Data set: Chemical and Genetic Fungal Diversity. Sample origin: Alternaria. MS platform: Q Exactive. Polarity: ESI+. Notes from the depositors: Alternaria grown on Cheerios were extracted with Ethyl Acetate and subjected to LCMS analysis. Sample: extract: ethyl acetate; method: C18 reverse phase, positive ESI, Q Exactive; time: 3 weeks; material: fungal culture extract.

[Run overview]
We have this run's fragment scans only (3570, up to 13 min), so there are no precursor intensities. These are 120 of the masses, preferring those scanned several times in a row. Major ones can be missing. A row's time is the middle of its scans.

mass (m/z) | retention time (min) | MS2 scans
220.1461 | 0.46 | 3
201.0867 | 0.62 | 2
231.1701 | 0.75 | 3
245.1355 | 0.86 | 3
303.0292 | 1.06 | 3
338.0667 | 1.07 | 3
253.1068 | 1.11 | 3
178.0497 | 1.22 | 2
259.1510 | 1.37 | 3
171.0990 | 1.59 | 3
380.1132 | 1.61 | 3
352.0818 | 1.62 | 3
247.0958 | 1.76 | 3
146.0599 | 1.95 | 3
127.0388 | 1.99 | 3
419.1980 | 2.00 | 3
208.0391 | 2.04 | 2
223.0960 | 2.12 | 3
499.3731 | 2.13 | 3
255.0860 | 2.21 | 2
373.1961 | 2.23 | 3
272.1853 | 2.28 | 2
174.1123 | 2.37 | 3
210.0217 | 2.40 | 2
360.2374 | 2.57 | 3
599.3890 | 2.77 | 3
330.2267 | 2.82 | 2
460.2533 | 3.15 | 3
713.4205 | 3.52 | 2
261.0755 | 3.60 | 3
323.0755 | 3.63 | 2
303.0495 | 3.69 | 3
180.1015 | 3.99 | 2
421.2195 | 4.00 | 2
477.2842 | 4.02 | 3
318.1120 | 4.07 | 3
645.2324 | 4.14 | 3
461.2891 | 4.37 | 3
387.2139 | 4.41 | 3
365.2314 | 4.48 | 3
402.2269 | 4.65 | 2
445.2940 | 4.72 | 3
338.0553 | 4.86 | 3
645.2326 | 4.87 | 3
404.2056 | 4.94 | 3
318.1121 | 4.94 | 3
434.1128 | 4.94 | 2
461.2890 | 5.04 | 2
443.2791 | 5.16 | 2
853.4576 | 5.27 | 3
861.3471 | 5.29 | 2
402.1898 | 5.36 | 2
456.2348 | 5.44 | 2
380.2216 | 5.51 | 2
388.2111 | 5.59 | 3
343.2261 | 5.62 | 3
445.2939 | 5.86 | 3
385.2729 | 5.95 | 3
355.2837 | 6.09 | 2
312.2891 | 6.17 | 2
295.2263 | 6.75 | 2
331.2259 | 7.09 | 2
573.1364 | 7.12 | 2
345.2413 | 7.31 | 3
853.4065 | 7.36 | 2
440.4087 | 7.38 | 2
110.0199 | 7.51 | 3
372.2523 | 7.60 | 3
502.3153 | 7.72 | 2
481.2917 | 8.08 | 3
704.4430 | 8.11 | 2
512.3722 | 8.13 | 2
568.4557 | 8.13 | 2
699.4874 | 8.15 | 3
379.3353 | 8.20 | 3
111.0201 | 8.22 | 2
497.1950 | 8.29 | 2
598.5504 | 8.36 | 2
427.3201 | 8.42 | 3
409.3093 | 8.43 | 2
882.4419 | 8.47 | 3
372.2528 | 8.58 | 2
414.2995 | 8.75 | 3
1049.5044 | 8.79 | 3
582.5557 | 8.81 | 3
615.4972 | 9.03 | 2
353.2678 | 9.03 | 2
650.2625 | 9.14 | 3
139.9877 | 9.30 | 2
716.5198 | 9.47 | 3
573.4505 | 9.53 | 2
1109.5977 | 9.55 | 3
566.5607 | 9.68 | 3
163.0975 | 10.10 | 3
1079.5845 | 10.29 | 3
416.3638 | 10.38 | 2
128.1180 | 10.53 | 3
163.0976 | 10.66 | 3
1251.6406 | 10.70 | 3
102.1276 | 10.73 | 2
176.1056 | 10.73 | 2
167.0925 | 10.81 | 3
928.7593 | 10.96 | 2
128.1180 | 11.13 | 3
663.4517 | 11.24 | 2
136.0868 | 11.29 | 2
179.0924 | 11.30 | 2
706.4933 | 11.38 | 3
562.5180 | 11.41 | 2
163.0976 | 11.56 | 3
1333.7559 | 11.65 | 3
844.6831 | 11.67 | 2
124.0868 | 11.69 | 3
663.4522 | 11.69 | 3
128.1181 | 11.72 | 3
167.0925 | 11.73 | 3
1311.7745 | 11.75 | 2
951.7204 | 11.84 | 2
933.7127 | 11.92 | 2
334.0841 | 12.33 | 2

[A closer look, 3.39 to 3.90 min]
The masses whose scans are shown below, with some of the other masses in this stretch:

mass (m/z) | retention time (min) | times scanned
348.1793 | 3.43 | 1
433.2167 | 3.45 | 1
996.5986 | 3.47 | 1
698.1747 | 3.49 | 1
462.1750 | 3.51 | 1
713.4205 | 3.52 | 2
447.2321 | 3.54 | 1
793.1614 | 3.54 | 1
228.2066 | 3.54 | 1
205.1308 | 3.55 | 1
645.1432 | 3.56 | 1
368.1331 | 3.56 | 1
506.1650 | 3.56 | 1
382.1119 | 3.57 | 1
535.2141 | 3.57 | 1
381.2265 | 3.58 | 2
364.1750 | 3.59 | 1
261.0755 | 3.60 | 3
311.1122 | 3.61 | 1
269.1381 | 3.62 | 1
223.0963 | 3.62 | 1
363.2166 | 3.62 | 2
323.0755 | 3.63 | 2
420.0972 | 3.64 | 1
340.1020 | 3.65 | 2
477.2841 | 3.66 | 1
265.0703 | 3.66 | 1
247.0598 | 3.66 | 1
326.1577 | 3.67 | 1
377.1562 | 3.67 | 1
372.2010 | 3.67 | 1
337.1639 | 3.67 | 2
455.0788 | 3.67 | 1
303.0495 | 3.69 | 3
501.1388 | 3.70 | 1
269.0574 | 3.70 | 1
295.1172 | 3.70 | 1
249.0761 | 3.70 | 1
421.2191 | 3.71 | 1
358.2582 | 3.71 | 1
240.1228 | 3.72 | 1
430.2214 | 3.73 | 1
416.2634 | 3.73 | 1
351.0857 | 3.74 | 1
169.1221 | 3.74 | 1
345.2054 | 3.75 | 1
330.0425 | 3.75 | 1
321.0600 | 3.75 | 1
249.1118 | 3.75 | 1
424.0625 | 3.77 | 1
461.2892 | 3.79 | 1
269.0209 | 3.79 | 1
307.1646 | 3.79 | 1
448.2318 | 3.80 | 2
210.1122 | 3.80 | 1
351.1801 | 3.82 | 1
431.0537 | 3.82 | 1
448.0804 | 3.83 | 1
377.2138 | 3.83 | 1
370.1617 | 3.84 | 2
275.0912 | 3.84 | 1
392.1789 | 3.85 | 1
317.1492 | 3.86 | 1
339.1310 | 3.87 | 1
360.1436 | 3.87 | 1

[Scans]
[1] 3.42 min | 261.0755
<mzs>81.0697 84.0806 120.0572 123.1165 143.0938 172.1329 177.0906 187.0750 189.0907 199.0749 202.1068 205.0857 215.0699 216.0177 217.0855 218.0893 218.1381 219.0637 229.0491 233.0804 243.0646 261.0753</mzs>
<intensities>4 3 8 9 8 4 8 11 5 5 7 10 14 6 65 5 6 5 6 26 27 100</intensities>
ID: Ion formula C14H13O5+; adduct and structure open.
Fragment ions:
81.0697: C6H9+
120.0572: C8H8O+•
177.0906: C11H13O2+
187.0750: C12H11O2+
189.0907: C12H13O2+
199.0749: C13H11O2+
205.0857: C12H13O3+
215.0699: C13H11O3+
217.0855: C13H13O3+
229.0491: C13H9O4+
233.0804: C13H13O4+
243.0646: C14H11O4+
261.0753: C14H13O5+ precursor

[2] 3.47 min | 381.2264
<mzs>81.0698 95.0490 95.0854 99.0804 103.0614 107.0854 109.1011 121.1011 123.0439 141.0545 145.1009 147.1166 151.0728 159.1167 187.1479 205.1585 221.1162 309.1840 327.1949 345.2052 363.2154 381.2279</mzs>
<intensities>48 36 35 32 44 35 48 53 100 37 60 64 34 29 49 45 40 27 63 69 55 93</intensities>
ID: Ion formula C21H33O6+; adduct and structure open.
Fragment ions:
81.0698: C6H9+
95.0490: C6H7O+
95.0854: C7H11+
99.0804: C6H11O+
107.0854: C8H11+
109.1011: C8H13+
121.1011: C9H13+
123.0439: C7H7O2+
141.0545: C7H9O3+
145.1009: C11H13+
147.1166: C11H15+
159.1167: C12H15+
187.1479: C14H19+
205.1585: C14H21O+
221.1162: C13H17O3+
309.1840: C21H25O2+
327.1949: C21H27O3+
345.2052: C21H29O4+
363.2154: C21H31O5+
381.2279: C21H33O6+ precursor

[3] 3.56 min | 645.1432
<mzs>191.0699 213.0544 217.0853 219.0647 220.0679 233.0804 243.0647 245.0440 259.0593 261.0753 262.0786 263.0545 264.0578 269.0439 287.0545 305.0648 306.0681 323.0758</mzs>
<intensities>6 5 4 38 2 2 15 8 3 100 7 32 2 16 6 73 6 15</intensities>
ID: Ion formula C30H29O16+; adduct and structure open.
Fragment ions:
191.0699: C11H11O3+
213.0544: C13H9O3+
219.0647: C12H11O4+
243.0647: C14H11O4+
245.0440: C13H9O5+
261.0753: C14H13O5+
263.0545: C13H11O6+
269.0439: C15H9O5+
287.0545: C15H11O6+
305.0648: C15H13O7+
323.0758: C15H15O8+

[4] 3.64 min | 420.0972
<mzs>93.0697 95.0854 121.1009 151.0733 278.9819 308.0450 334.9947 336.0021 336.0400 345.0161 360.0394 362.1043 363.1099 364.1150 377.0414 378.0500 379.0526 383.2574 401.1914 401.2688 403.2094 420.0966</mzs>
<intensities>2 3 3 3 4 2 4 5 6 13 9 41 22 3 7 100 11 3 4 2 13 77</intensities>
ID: Likely iron adduct ion: FeC18H24N2O6+.

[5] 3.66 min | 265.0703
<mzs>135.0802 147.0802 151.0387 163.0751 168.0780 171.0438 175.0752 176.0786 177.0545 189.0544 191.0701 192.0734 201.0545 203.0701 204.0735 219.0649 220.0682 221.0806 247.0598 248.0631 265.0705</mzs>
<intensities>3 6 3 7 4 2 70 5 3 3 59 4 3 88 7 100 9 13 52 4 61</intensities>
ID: Ion C13H13O6+, likely [M+H]+ of C13H12O6; structure open.
Candidates for C13H12O6 [M+H]+, with the chance of each:
COc1cc(O)c2c(c1)C1OC(=O)CC1(C)OC2=O, p=0.26
none of these, p=0.74
Fragment ions:
147.0802: C10H11O+
163.0751: C10H11O2+
175.0752: C11H11O2+
191.0701: C11H11O3+
203.0701: C12H11O3+
219.0649: C12H11O4+
221.0806: C12H13O4+
247.0598: C13H11O5+
265.0705: C13H13O6+ precursor

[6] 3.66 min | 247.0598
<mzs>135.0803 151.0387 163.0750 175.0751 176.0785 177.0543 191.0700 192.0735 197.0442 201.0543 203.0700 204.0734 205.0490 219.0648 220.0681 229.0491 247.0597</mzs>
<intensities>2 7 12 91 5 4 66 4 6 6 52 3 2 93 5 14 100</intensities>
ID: Comes out with scan 5, and the two masses fit one molecule, C13H12O6, as [M+H]+ there and [M+H-H2O]+ here. The ion is then C13H11O5+.
Fragment ions:
151.0387: C8H7O3+
163.0750: C10H11O2+
175.0751: C11H11O2+
177.0543: C10H9O3+
191.0700: C11H11O3+
197.0442: C9H9O5+
201.0543: C12H9O3+
203.0700: C12H11O3+
219.0648: C12H11O4+
229.0491: C13H9O4+
247.0597: C13H11O5+ precursor

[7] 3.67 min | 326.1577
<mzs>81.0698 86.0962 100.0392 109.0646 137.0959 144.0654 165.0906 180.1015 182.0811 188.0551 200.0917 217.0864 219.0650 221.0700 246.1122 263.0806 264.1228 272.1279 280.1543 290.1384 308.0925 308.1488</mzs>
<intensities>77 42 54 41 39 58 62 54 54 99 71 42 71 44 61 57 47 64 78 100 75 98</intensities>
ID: Ion C16H24NO6+, likely [M+H]+ of C16H23NO6; structure open.
Fragment ions:
81.0698: C6H9+
86.0962: C5H12N+
100.0392: C4H6NO2+
109.0646: C7H9O+
137.0959: C9H13O+
144.0654: C6H10NO3+
165.0906: C10H13O2+
180.1015: C10H14NO2+
182.0811: C9H12NO3+
188.0551: C7H10NO5+
200.0917: C9H14NO4+
217.0864: C13H13O3+
246.1122: C14H16NO3+
264.1228: C14H18NO4+
272.1279: C16H18NO3+
280.1543: C15H22NO4+
290.1384: C16H20NO4+
308.1488: C16H22NO5+

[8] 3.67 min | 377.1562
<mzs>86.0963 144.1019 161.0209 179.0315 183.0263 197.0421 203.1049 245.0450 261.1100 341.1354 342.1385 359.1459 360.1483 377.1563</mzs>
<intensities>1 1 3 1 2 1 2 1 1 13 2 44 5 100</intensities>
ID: Ion C18H26NaO7+, likely [M+Na]+ of C18H26O7; structure open.
Fragment ions:
161.0209: C7H6NaO3+
183.0263: C6H8NaO5+
203.1049: C11H16NaO2+
359.1459: C18H24NaO6+
377.1563: C18H26NaO7+ precursor

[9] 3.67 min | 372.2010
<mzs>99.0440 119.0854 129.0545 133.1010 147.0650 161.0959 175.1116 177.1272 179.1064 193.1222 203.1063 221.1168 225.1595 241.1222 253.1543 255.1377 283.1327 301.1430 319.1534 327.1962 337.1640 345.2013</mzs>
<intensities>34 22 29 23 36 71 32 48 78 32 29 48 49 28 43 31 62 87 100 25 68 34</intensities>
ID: Elutes with scan 8, and the two masses fit one molecule, C18H26O7, as [M+Na]+ there and [M+NH4]+ here. The ion is then C18H30NO7+.
Fragment ions:
99.0440: C5H7O2+
119.0854: C9H11+
129.0545: C6H9O3+
133.1010: C10H13+
147.0650: C6H11O4+
161.0959: C11H13O+
175.1116: C12H15O+
177.1272: C12H17O+
179.1064: C11H15O2+
193.1222: C12H17O2+
203.1063: C13H15O2+
221.1168: C13H17O3+
241.1222: C16H17O2+
255.1377: C17H19O2+
283.1327: C18H19O3+
301.1430: C18H21O4+
319.1534: C18H23O5+
337.1640: C18H25O6+

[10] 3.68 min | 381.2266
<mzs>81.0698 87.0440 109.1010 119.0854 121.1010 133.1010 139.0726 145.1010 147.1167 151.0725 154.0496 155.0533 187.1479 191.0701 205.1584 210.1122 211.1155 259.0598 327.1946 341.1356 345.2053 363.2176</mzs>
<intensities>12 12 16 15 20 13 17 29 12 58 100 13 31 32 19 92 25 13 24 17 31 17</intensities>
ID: Ion C21H33O6+, likely [M+H]+ of C21H32O6; structure open.

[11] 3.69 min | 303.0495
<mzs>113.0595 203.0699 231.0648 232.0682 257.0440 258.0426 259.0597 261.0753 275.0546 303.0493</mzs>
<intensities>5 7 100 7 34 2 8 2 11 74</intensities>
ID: Ion formula C15H11O7+; adduct and structure open.
Fragment ions:
203.0699: C12H11O3+
231.0648: C13H11O4+
257.0440: C14H9O5+
259.0597: C14H11O5+
275.0546: C14H11O6+
303.0493: C15H11O7+ precursor

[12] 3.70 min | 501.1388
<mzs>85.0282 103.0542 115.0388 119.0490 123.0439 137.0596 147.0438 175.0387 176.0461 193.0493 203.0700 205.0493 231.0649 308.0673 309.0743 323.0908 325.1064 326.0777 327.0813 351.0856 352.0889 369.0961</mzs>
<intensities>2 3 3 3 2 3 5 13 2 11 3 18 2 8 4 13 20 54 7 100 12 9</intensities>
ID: Ion formula C25H25O11+; adduct and structure open.
Fragment ions:
147.0438: C9H7O2+
175.0387: C10H7O3+
193.0493: C10H9O4+
205.0493: C11H9O4+
309.0743: C18H13O5+
323.0908: C19H15O5+
325.1064: C19H17O5+
326.0777: C18H14O6+•
351.0856: C20H15O6+
369.0961: C20H17O7+

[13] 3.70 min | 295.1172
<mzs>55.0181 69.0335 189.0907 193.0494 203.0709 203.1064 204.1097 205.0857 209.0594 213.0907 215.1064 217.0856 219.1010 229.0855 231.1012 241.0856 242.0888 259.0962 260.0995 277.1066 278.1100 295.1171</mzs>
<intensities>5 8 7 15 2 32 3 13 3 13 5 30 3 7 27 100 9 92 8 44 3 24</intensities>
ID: Ion formula C15H19O6+; adduct and structure open.
Fragment ions:
55.0181: C3H3O+
69.0335: C4H5O+
189.0907: C12H13O2+
193.0494: C10H9O4+
203.1064: C13H15O2+
205.0857: C12H13O3+
213.0907: C14H13O2+
215.1064: C14H15O2+
217.0856: C13H13O3+
229.0855: C14H13O3+
231.1012: C14H15O3+
241.0856: C15H13O3+
259.0962: C15H15O4+
277.1066: C15H17O5+
295.1171: C15H19O6+ precursor

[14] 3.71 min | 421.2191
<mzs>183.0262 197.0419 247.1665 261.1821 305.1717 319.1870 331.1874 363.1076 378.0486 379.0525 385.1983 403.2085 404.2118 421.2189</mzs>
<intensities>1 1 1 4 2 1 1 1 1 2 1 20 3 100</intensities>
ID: Ion C21H34NaO7+, likely [M+Na]+ of C21H34O7; structure open.
Fragment ions:
197.0419: C7H10NaO5+
247.1665: C14H24NaO2+
261.1821: C15H26NaO2+
305.1717: C16H26NaO4+
319.1870: C17H28NaO4+
403.2085: C21H32NaO6+
421.2189: C21H34NaO7+ precursor

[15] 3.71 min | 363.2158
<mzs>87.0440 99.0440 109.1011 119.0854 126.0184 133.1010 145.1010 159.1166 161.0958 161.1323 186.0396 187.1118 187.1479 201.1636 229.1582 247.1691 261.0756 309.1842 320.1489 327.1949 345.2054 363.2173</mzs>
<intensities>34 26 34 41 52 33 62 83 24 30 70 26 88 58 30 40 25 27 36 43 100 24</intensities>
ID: Best ion formula, uncertain: C21H31O5+.
Fragment ions:
87.0440: C4H7O2+
99.0440: C5H7O2+
109.1011: C8H13+
119.0854: C9H11+
133.1010: C10H13+
145.1010: C11H13+
159.1166: C12H15+
161.0958: C11H13O+
161.1323: C12H17+
187.1118: C13H15O+
187.1479: C14H19+
201.1636: C15H21+
229.1582: C16H21O+
247.1691: C16H23O2+
309.1842: C21H25O2+
327.1949: C21H27O3+
345.2054: C21H29O4+
363.2173: C21H31O5+ precursor

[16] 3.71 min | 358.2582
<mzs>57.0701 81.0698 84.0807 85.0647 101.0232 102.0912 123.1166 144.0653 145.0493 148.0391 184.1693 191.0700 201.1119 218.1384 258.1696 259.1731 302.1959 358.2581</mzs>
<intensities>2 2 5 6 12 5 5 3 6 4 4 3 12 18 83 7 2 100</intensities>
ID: Ion C19H36NO5+, likely [M+H]+ of C19H35NO5; structure open.
Candidates for C19H35NO5 [M+H]+, with the chance of each:
CCCCOC(=O)CCC(=O)OCCN1C(C)(C)CC(O)CC1(C)C (in silico), p=0.20
CC(C)COC(=O)CCC(=O)OCCN1C(C)(C)CC(O)CC1(C)C (in silico), p=0.03
none of these, p=0.77
Fragment ions:
84.0807: C5H10N+
85.0647: C5H9O+
101.0232: C4H5O3+
102.0912: C5H12NO+
123.1166: C9H15+
145.0493: C6H9O4+
148.0391: C8H6NO2+
184.1693: C11H22NO+
201.1119: C10H17O4+
218.1384: C10H20NO4+
258.1696: C13H24NO4+
358.2581: C19H36NO5+ precursor

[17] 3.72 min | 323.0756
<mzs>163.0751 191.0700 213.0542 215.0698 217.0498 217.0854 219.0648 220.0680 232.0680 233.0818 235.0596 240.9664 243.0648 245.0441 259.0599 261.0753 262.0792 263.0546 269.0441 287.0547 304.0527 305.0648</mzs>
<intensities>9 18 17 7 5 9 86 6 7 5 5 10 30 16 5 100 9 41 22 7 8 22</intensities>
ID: Ion C15H15O8+, likely [M+H]+ of C15H14O8; structure open.
Candidates for C15H14O8 [M+H]+, with the chance of each:
COc1cc(O)c(C(=O)O)c(C2=CC(=O)OC2(C)CC(=O)O)c1, p=0.32
COc1cc(O)c2c(c1)C1(CC(=O)O)OC(=O)CC1(C)OC2=O, p=0.08
COc1cc(O)c2c(c1)C(=CC(=O)O)C(C)(CC(=O)O)OC2=O, p=0.06
none of these, p=0.54
Fragment ions:
163.0751: C10H11O2+
191.0700: C11H11O3+
213.0542: C13H9O3+
215.0698: C13H11O3+
217.0498: C12H9O4+
217.0854: C13H13O3+
219.0648: C12H11O4+
235.0596: C12H11O5+
243.0648: C14H11O4+
245.0441: C13H9O5+
259.0599: C14H11O5+
261.0753: C14H13O5+
263.0546: C13H11O6+
269.0441: C15H9O5+
287.0547: C15H11O6+
305.0648: C15H13O7+

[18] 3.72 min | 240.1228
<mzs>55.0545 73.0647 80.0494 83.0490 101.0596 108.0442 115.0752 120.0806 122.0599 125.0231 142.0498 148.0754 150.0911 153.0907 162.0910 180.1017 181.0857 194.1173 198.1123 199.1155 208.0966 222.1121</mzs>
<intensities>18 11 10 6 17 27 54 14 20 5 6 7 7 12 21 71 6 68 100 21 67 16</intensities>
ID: Ion C12H18NO4+, likely [M+H]+ of C12H17NO4; structure open.
Fragment ions:
55.0545: C4H7+
73.0647: C4H9O+
80.0494: C5H6N+
83.0490: C5H7O+
101.0596: C5H9O2+
108.0442: C6H6NO+
115.0752: C6H11O2+
120.0806: C8H10N+
122.0599: C7H8NO+
125.0231: C6H5O3+
142.0498: C6H8NO3+
148.0754: C9H10NO+
150.0911: C9H12NO+
153.0907: C9H13O2+
162.0910: C10H12NO+
180.1017: C10H14NO2+
181.0857: C10H13O3+
194.1173: C11H16NO2+
198.1123: C10H16NO3+
208.0966: C11H14NO3+
222.1121: C12H16NO3+

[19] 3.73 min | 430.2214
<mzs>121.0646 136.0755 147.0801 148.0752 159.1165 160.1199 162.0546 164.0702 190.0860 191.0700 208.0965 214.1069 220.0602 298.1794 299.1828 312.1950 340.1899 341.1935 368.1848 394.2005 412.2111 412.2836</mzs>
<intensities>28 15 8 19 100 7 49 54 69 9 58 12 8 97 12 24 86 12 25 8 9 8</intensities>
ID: Ion formula C24H32NO6+; adduct and structure open.
Fragment ions:
121.0646: C8H9O+
136.0755: C8H10NO+
147.0801: C10H11O+
148.0752: C9H10NO+
159.1165: C12H15+
162.0546: C9H8NO2+
164.0702: C9H10NO2+
190.0860: C11H12NO2+
191.0700: C11H11O3+
208.0965: C11H14NO3+
214.1069: C10H16NO4+
220.0602: C11H10NO4+
298.1794: C19H24NO2+
312.1950: C20H26NO2+
340.1899: C21H26NO3+
368.1848: C22H26NO4+
394.2005: C24H28NO4+
412.2111: C24H30NO5+

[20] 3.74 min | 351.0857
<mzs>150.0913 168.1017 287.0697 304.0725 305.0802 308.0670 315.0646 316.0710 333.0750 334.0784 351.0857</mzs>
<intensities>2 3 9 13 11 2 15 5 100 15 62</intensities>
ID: Ion formula C20H15O6+; adduct and structure open.
Fragment ions:
287.0697: C19H11O3+
304.0725: C19H12O4+•
305.0802: C19H13O4+
315.0646: C20H11O4+
333.0750: C20H13O5+
351.0857: C20H15O6+ precursor

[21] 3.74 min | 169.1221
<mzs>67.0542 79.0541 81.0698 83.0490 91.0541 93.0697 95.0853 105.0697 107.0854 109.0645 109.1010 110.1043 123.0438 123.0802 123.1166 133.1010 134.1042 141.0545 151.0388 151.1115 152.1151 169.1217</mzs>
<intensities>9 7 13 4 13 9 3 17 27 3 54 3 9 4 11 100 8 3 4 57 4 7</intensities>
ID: Ion formula C10H17O2+; adduct and structure open.
Fragment ions:
67.0542: C5H7+
79.0541: C6H7+
81.0698: C6H9+
91.0541: C7H7+
93.0697: C7H9+
105.0697: C8H9+
107.0854: C8H11+
109.1010: C8H13+
123.0802: C8H11O+
123.1166: C9H15+
133.1010: C10H13+
151.1115: C10H15O+
169.1217: C10H17O2+ precursor

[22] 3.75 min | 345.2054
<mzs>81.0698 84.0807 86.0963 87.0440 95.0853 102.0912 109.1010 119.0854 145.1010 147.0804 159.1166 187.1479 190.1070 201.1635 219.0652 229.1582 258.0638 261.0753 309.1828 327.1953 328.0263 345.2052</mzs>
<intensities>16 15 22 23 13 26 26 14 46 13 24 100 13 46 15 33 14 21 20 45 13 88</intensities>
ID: Precursor ion composition C21H29O4+; no structure assigned.
Fragment ions:
81.0698: C6H9+
87.0440: C4H7O2+
95.0853: C7H11+
109.1010: C8H13+
119.0854: C9H11+
145.1010: C11H13+
147.0804: C10H11O+
159.1166: C12H15+
187.1479: C14H19+
201.1635: C15H21+
219.0652: C12H11O4+
229.1582: C16H21O+
327.1953: C21H27O3+
345.2052: C21H29O4+ precursor

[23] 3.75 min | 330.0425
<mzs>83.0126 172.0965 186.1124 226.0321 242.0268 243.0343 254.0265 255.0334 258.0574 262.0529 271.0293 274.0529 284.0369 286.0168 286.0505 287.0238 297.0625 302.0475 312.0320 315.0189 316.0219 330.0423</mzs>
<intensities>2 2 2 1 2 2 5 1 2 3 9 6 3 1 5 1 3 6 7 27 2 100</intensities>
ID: Ion formula C16H12NO5S+; adduct and structure open.
Fragment ions:
83.0126: C4H3O2+
242.0268: C13H8NO2S+
254.0265: C14H8NO2S+
258.0574: C14H12NO2S+
271.0293: C14H9NO3S+•
274.0529: C14H12NO3S+
284.0369: C15H10NO3S+
297.0625: C16H11NO5+•
302.0475: C15H12NO4S+
312.0320: C16H10NO4S+
315.0189: C15H9NO5S+•
330.0423: C16H12NO5S+ precursor

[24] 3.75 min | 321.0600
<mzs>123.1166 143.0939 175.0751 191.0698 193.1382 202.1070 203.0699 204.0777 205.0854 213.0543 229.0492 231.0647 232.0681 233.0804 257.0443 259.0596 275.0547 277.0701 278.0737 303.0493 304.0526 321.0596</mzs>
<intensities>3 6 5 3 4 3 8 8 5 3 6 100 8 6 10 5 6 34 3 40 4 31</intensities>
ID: Tentative: alternarian acid (C15H12O8, [M+H]+), COc1cc(O)c(C(=O)O)c(-c2c(C)cc(C(=O)O)oc2=O)c1, or a close isomer.
Fragment ions:
231.0647: C13H11O4+
257.0443: C14H9O5+
259.0596: C14H11O5+
275.0547: C14H11O6+
277.0701: C14H13O6+
303.0493: C15H11O7+
321.0596: C15H13O8+ precursor

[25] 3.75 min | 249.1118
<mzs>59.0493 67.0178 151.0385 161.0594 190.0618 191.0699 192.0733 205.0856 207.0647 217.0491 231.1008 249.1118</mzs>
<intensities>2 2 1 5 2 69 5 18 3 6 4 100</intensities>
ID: Ion formula C14H17O4+; adduct and structure open.
Fragment ions:
161.0594: C10H9O2+
191.0699: C11H11O3+
205.0856: C12H13O3+
207.0647: C11H11O4+
231.1008: C14H15O3+
249.1118: C14H17O4+ precursor

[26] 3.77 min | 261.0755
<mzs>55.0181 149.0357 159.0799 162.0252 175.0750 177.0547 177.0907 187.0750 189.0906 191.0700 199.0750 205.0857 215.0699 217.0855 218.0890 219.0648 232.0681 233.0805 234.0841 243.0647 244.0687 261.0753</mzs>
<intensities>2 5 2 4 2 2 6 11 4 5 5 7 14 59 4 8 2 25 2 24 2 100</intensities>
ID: Ion formula C14H13O5+; adduct and structure open.
Fragment ions:
177.0907: C11H13O2+
187.0750: C12H11O2+
189.0906: C12H13O2+
191.0700: C11H11O3+
199.0750: C13H11O2+
205.0857: C12H13O3+
215.0699: C13H11O3+
217.0855: C13H13O3+
219.0648: C12H11O4+
233.0805: C13H13O4+
243.0647: C14H11O4+
261.0753: C14H13O5+ precursor

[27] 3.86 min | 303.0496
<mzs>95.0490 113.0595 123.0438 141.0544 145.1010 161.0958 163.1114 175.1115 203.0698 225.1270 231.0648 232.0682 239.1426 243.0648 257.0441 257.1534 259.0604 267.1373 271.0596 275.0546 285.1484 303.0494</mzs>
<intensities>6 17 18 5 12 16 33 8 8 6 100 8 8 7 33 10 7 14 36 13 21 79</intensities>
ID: Comes out with scan 24, and the two masses fit one molecule, C15H12O8, as [M+H]+ there and [M+H-H2O]+ here. So this ion is probably C15H11O7+.
Fragment ions:
123.0438: C7H7O2+
203.0698: C12H11O3+
231.0648: C13H11O4+
257.0441: C14H9O5+
259.0604: C14H11O5+
275.0546: C14H11O6+
303.0494: C15H11O7+ precursor

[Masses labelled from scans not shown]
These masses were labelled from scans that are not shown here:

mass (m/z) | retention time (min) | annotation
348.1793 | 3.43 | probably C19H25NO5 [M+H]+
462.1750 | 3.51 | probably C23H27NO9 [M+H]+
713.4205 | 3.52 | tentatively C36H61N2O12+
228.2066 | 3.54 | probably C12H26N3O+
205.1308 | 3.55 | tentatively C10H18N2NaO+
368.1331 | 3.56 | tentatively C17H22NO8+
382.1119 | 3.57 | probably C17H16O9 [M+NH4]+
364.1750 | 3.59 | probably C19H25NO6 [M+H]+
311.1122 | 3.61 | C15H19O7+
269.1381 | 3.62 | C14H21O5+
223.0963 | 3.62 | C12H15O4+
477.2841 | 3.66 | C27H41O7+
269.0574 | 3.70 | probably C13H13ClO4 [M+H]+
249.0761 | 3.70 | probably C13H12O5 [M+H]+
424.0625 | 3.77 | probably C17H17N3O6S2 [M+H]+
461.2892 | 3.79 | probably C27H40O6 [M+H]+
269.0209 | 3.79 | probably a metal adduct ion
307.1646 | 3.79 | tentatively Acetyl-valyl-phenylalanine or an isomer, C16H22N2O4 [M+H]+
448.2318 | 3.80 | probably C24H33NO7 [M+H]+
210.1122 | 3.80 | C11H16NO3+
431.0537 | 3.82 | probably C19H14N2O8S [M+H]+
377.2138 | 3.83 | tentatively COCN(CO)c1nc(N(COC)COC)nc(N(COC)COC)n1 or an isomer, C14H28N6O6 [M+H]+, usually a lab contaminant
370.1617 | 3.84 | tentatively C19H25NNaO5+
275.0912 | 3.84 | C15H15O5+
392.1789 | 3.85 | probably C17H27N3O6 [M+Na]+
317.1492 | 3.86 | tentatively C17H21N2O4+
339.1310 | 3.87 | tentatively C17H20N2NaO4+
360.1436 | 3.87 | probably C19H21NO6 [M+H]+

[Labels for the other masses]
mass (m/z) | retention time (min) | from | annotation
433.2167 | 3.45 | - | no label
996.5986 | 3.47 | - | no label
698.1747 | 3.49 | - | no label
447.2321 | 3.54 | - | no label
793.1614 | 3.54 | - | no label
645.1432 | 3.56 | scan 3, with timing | probably [2M+H]+ of the molecule that gives 323.0755 (C15H14O8)
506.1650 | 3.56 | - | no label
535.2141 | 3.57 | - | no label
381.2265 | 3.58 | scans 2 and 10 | probably C21H32O6 [M+H]+
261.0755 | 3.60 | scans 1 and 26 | C14H13O5+
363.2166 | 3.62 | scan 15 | tentatively C21H31O5+
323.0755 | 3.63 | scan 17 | probably C15H14O8 [M+H]+
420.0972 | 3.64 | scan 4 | probably an iron adduct ion
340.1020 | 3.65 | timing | probably [M+NH4]+ of the molecule that gives 323.0755 (C15H14O8)
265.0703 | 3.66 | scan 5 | probably C13H12O6 [M+H]+
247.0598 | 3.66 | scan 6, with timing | probably [M+H-H2O]+ of the molecule that gives 265.0703 (C13H12O6)
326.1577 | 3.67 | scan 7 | probably C16H23NO6 [M+H]+
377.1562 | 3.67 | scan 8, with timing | probably [M+Na]+ of the molecule that gives 372.2010 (C18H26O7)
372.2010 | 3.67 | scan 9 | probably C18H26O7 [M+NH4]+
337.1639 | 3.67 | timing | probably [M+H-H2O]+ of the molecule that gives 372.2010 (C18H26O7)
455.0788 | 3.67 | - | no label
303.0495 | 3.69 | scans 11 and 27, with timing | probably [M+H-H2O]+ of the molecule that gives 321.0600 (tentatively alternarian acid or an isomer)
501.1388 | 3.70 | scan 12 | C25H25O11+
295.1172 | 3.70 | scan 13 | C15H19O6+
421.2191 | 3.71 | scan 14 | probably C21H34O7 [M+Na]+
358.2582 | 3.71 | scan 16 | probably C19H35NO5 [M+H]+
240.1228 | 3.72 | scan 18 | probably C12H17NO4 [M+H]+
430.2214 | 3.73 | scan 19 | C24H32NO6+
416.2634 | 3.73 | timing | probably [M+NH4]+ of the molecule that gives 421.2191 (C21H34O7)
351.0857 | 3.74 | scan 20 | C20H15O6+
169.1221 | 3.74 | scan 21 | C10H17O2+
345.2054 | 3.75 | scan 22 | C21H29O4+
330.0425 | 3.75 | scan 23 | C16H12NO5S+
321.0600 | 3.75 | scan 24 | tentatively alternarian acid or an isomer, C15H12O8 [M+H]+
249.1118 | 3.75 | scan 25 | C14H17O4+
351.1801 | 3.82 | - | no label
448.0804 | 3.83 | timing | probably [M+NH4]+ of the molecule that gives 431.0537 (C19H14N2O8S)

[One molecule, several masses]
- At 3.63 min, 3 masses probably come from one molecule, C15H14O8: 323.0755 [M+H]+, 340.1020 [M+NH4]+ and 645.1432 [2M+H]+.
- At 3.66 min, 2 masses probably come from one molecule, C13H12O6: 265.0703 [M+H]+ and 247.0598 [M+H-H2O]+.
- At 3.67 min, 3 masses probably come from one molecule, C18H26O7: 372.2010 [M+NH4]+, 377.1562 [M+Na]+ and 337.1639 [M+H-H2O]+.
- At 3.71 min, 2 masses probably come from one molecule, C21H34O7: 421.2191 [M+Na]+ and 416.2634 [M+NH4]+.
- At 3.75 min, 2 masses probably come from one molecule, tentatively alternarian acid or an isomer (C15H12O8): 321.0600 [M+H]+ and 303.0495 [M+H-H2O]+.
- At 3.82 min, 2 masses probably come from one molecule, C19H14N2O8S: 431.0537 [M+H]+ and 448.0804 [M+NH4]+.